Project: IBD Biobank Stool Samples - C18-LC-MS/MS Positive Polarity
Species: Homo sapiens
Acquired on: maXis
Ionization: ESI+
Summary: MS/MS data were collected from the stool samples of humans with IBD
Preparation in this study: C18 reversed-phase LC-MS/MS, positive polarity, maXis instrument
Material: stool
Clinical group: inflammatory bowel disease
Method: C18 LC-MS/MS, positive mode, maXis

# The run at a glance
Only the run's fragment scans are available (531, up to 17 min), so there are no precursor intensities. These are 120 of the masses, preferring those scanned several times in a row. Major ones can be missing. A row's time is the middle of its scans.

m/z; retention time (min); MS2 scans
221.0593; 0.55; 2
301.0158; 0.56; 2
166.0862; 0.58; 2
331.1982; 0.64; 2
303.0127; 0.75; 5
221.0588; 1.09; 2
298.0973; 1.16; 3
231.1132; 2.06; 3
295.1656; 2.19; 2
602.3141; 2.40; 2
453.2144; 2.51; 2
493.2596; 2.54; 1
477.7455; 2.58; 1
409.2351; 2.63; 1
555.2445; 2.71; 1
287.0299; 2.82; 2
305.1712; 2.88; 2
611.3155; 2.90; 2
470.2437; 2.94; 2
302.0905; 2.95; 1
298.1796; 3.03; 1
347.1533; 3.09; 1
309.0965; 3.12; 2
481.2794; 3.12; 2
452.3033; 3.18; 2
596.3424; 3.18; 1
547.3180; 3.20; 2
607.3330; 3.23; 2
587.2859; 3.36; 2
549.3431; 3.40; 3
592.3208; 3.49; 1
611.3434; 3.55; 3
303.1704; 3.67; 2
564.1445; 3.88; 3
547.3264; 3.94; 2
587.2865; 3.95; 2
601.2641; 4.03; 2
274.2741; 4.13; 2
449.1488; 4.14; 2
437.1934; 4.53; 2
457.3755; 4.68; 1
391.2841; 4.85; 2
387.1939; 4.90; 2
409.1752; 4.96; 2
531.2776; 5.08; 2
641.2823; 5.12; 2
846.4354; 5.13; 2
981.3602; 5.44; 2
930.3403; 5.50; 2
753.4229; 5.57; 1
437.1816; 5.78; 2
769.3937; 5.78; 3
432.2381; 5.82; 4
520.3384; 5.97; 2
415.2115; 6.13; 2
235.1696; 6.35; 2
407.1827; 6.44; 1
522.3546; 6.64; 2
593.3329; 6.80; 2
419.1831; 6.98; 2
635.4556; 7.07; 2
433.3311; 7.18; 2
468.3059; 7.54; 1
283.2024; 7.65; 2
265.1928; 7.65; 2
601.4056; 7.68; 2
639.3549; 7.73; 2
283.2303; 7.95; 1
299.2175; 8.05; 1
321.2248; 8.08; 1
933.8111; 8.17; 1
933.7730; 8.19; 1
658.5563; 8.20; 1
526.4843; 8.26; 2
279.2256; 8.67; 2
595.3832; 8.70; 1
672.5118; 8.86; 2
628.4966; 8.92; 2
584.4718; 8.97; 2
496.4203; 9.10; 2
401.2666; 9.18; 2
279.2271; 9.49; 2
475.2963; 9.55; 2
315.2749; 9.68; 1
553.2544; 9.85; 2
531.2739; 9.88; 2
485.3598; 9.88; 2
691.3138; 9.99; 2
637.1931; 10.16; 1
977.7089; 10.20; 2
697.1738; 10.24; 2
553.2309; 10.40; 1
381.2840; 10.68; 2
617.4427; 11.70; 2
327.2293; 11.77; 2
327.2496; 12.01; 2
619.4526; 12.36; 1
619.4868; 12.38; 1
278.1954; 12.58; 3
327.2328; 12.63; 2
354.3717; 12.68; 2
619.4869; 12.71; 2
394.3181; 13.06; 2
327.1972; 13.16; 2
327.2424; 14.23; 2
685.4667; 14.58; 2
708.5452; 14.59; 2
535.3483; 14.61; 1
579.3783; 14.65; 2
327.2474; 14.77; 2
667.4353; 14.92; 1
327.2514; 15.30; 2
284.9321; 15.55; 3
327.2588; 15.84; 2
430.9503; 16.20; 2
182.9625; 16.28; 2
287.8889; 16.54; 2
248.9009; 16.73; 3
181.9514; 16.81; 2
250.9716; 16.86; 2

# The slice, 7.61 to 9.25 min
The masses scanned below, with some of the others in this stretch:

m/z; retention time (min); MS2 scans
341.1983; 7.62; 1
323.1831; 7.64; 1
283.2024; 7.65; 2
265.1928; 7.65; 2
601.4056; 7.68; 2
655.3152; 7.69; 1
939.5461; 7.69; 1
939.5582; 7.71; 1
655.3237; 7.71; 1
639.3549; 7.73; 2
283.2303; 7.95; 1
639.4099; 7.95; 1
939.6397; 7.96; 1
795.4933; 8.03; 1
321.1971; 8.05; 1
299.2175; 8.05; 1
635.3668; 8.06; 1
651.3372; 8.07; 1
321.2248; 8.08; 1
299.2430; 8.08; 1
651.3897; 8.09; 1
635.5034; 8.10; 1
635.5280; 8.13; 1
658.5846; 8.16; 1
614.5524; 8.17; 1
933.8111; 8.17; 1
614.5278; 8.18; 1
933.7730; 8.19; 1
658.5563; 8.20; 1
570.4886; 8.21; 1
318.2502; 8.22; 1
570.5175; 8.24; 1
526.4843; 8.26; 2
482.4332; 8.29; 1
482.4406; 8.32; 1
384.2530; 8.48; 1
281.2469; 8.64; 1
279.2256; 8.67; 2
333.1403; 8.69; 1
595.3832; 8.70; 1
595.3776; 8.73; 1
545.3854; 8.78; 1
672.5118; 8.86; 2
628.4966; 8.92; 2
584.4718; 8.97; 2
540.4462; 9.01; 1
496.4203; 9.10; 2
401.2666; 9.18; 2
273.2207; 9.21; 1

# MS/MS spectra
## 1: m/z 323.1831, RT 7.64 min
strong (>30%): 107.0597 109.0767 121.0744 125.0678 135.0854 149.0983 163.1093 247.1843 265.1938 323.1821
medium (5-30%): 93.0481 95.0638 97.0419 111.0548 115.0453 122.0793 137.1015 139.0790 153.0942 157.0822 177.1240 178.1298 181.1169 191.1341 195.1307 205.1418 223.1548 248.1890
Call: Mass differences fit C6H10O4 to 177.1240. By mass alone: 111.0548 C5H7N2O+, 109.0767 C6H9N2+, 107.0597 C6H7N2+.

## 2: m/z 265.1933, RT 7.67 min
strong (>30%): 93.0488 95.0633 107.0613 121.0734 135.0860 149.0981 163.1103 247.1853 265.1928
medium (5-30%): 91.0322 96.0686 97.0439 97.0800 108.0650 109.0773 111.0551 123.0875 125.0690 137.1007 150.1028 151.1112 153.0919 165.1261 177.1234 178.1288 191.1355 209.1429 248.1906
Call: Not annotated.

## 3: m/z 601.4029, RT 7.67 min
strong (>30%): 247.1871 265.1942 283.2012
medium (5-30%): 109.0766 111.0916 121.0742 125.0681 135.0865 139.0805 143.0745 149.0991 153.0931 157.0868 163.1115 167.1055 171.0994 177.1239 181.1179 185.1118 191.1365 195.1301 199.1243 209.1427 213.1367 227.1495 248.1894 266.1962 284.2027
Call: By mass alone: 111.0916 C6H11N2+, 109.0766 C6H9N2+.

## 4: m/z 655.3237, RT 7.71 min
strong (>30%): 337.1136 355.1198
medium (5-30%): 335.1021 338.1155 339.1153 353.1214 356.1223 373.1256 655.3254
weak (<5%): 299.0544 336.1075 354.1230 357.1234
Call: Ranked ion formulas (unconfirmed): C35H47N2O10+ 0.32.

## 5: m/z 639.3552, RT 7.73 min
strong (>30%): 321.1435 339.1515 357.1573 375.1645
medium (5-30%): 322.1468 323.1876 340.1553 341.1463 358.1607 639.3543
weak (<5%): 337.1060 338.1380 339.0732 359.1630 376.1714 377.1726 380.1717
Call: Ion formula probably C35H48FN4O6+. Confidence 0.65.
Structure candidates for C35H47FN4O6 [M+H]+, most likely first:
  CC(CC1CCCCC1)C(=O)N1CCC(O)(Cn2cc(C(=O)N3CCN(C(=O)O)CC3)c(-c3ccccc3F)cc2=O)C(C)(C)C1: 16%
  none of these: 84%

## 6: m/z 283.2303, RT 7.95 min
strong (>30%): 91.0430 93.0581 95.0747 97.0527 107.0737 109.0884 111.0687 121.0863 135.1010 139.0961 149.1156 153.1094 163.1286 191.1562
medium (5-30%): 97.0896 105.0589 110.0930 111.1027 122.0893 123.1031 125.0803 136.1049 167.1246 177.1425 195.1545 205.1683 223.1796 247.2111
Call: Not annotated.

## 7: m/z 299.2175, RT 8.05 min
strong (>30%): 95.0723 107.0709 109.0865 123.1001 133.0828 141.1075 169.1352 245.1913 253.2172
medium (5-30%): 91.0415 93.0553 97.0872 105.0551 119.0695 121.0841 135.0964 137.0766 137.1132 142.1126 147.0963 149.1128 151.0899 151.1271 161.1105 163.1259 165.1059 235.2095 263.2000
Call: By mass alone: 119.0695 C5H11O3+, 105.0551 C4H9O3+.

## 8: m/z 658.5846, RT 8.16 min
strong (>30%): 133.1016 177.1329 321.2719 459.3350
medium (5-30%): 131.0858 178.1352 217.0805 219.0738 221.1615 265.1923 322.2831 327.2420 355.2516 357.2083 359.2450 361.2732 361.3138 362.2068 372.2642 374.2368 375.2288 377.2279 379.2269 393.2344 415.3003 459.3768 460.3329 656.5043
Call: By mass alone: 133.1016 C10H13+, 131.0858 C10H11+.

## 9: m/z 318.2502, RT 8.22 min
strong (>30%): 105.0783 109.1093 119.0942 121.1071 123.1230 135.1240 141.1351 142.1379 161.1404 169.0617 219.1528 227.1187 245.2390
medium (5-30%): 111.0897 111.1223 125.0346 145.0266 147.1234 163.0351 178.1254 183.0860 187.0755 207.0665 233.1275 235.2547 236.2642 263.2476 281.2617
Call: By mass alone: 161.1404 C6H17N4O+, 147.1234 C5H15N4O+.

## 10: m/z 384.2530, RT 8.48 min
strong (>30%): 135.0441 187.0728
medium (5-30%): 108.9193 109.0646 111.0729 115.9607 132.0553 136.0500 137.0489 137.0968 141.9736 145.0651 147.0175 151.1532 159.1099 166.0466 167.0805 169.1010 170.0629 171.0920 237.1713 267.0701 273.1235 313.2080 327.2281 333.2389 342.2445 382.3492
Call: [M+H]+ of C24H33NO3; a weak lead is guineensine, CC(C)CNC(=O)C=CC=CCCCCCCC=Cc1ccc2c(c1)OCO2 or something close to it. Some main peaks are unassigned, so the spectrum may be mixed.

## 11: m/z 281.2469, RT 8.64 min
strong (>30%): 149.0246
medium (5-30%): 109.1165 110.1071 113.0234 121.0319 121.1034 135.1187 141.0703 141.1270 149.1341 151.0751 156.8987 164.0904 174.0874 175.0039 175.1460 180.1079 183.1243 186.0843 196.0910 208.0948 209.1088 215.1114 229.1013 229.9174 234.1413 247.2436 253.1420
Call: Ion formula probably C18H33O2+. Some main peaks are unassigned, so the spectrum may be mixed.

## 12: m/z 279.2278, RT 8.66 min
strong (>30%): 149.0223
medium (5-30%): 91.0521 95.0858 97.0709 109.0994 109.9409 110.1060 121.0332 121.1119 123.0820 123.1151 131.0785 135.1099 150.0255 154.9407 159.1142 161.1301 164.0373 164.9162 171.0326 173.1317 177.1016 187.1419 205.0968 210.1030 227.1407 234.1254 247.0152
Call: Unassigned.

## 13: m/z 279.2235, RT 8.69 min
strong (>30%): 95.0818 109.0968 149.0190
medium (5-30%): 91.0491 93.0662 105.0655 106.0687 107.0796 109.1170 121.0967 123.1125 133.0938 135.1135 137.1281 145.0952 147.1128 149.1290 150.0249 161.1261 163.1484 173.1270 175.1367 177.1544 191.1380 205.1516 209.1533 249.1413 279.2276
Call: Unknown.

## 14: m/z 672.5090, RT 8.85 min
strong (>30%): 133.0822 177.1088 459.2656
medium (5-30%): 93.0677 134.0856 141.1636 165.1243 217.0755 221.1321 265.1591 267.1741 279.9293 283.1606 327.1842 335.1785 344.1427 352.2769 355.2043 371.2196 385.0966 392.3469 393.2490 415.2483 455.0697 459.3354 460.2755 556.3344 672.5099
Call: By mass alone: 141.1636 C10H21+.

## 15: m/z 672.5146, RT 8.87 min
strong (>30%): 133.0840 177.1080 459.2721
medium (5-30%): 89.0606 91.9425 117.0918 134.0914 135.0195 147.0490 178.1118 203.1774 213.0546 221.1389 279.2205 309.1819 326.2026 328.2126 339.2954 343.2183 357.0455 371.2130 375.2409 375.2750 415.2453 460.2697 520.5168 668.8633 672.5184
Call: By mass alone: 117.0918 C6H13O2+, 89.0606 C4H9O2+. Possible markers: 89.0606 (polyethylene glycol unit).

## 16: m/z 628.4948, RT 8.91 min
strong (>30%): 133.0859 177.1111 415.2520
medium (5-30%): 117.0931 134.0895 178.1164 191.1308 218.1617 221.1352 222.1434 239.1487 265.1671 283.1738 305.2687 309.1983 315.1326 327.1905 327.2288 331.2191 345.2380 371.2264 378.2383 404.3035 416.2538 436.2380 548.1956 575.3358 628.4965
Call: Ion formula probably C32H70NO10+. Confidence 0.56.
Structure candidates for C32H66O10 [M+NH4]+, most likely first:
  CCCCCCCCCCCCCCOCCOCCOCCOCCOCCOCCOCCOCCOCCO: 43%
  none of these: 57%
Peak formulas, by exact mass:
  133.0859: C6H13O3+
  177.1111: C8H17O4+
  191.1308: C12H17NO+•
  239.1487: C10H23O6+
  265.1671: C15H23NO3+•
  283.1738: C12H27O7+
  305.2687: C17H37O4+
  327.2288: C22H31O2+
  371.2264: C16H35O9+
  415.2520: C18H39O10+
  628.4965: C32H70NO10+ (precursor)

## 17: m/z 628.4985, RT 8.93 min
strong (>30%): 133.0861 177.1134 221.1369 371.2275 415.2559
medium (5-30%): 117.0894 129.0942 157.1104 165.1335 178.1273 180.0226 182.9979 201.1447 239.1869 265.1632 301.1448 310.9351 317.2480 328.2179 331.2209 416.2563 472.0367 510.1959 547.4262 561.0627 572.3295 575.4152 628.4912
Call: Ion formula probably C32H70NO10+. Confidence 0.74. Likely class: Organooxygen compounds.
Peak formulas, by exact mass:
  117.0894: C6H13O2+
  133.0861: C6H13O3+
  177.1134: C11H15NO+•
  221.1369: C10H21O5+
  265.1632: C12H25O6+
  317.2480: C21H33O2+
  371.2275: C16H35O9+
  628.4912: C32H70NO10+ (precursor)

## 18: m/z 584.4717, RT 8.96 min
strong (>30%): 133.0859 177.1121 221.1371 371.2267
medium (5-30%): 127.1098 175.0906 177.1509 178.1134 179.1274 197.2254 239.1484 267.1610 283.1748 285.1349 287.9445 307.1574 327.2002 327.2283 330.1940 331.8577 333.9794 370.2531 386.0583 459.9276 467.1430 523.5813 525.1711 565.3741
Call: [M+NH4]+ of C30H62O9; probably CCCCCCCCCCCCCCOCCOCCOCCOCCOCCOCCOCCOCCO or a near isomer. Confidence 0.70.
Peak formulas, by exact mass:
  133.0859: C6H13O3+
  177.1121: C8H17O4+
  177.1509: C12H19N+•
  179.1274: C8H19O4+
  197.2254: C14H29+
  221.1371: C10H21O5+
  239.1484: C10H23O6+
  283.1748: C12H27O7+
  327.2002: C14H31O8+
  371.2267: C16H35O9+

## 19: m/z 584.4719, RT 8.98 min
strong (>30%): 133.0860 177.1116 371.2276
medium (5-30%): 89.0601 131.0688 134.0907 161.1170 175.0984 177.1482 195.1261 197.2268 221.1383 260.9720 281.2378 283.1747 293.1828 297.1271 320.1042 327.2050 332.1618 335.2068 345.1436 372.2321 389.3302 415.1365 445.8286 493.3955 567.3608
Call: [M+NH4]+ of C30H62O9; a weak lead is CCCCCCCCCCCCCCOCCOCCOCCOCCOCCOCCOCCOCCO or something close to it. Confidence 0.68. Likely class: Organooxygen compounds.
Peak formulas, by exact mass:
  89.0601: C4H9O2+
  131.0688: C6H11O3+
  133.0860: C6H13O3+
  161.1170: C8H17O3+
  175.0984: C11H13NO+•
  177.1116: C8H17O4+
  177.1482: C9H21O3+
  195.1261: C11H17NO2+•
  197.2268: C14H29+
  221.1383: C10H21O5+
  283.1747: C12H27O7+
  371.2276: C16H35O9+

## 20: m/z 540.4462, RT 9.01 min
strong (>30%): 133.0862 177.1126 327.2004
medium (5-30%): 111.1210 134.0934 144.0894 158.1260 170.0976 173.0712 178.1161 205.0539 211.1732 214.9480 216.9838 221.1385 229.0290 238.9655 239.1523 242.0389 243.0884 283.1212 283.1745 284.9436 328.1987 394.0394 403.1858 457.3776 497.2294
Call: Ion C28H62NO8+, likely [M+NH4]+ of C28H58O8; structure open. Confidence 0.74. Likely class: Organooxygen compounds.
Structure candidates for C28H58O8 [M+NH4]+, most likely first:
  CCCCCCCCCCCCCCOCCOCCOCCOCCOCCOCCOCCO: 43%
  none of these: 57%
Peak formulas, by exact mass:
  239.1523: C13H21NO3+•
  283.1745: C12H27O7+
  327.2004: C14H31O8+

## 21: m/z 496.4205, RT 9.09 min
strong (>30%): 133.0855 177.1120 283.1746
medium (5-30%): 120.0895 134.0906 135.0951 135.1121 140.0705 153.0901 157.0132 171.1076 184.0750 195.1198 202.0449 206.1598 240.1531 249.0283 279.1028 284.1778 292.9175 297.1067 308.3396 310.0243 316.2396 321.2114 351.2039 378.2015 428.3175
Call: Ion formula probably C26H58NO7+. Confidence 0.69.
Structure candidates for C26H54O7 [M+NH4]+, most likely first:
  3,6,9,12,15,18-Hexaoxadotriacontan-1-ol, CCCCCCCCCCCCCCOCCOCCOCCOCCOCCOCCO: 39%
  none of these: 61%
Peak formulas, by exact mass:
  153.0901: C9H13O2+
  283.1746: C12H27O7+

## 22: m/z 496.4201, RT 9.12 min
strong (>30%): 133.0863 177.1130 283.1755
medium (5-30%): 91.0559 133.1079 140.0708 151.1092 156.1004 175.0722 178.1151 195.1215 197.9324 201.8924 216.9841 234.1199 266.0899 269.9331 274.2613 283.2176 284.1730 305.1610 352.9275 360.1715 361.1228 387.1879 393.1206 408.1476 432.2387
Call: Ion formula probably C26H58NO7+.

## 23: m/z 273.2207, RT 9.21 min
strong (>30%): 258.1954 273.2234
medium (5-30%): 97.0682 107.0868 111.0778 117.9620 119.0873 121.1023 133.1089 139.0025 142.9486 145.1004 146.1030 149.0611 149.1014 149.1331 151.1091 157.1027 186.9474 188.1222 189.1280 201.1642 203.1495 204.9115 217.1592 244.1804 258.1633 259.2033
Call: Mass differences fit C4H8 to 217.1592. By mass alone: 149.1331 C11H17+, 145.1004 C11H13+.

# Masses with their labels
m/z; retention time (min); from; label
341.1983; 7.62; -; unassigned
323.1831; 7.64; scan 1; unassigned
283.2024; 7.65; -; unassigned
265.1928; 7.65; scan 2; unassigned
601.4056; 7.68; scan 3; unassigned
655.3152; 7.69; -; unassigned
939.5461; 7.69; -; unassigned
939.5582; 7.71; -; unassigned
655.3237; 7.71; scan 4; unassigned
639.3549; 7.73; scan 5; tentatively C35H48FN4O6+
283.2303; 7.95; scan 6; unassigned
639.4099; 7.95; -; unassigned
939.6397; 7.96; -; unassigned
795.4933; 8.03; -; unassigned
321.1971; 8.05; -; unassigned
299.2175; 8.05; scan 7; unassigned
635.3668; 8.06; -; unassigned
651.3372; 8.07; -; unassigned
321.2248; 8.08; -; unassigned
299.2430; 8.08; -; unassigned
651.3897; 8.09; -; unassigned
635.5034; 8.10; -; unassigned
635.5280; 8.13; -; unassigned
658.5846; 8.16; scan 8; unassigned
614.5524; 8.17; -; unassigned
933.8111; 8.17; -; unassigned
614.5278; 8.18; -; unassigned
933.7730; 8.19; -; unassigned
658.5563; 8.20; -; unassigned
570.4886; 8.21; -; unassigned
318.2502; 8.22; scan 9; unassigned
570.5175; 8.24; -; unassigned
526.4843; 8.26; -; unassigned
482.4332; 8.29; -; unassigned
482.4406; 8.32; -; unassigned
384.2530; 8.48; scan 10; tentatively guineensine or an isomer, C24H33NO3 [M+H]+ (the spectrum may be mixed)
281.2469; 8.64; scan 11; tentatively C18H33O2+ (the spectrum may be mixed)
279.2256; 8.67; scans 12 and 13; unassigned
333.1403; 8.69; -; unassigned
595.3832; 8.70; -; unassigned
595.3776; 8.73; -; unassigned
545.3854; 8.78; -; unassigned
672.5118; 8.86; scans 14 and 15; unassigned
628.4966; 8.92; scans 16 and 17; tentatively C32H70NO10+
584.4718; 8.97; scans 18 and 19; likely CCCCCCCCCCCCCCOCCOCCOCCOCCOCCOCCOCCOCCO or an isomer, C30H62O9 [M+NH4]+, usually a lab contaminant
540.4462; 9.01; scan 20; probably C28H58O8 [M+NH4]+
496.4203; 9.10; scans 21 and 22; tentatively C26H58NO7+
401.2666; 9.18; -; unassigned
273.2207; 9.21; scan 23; unassigned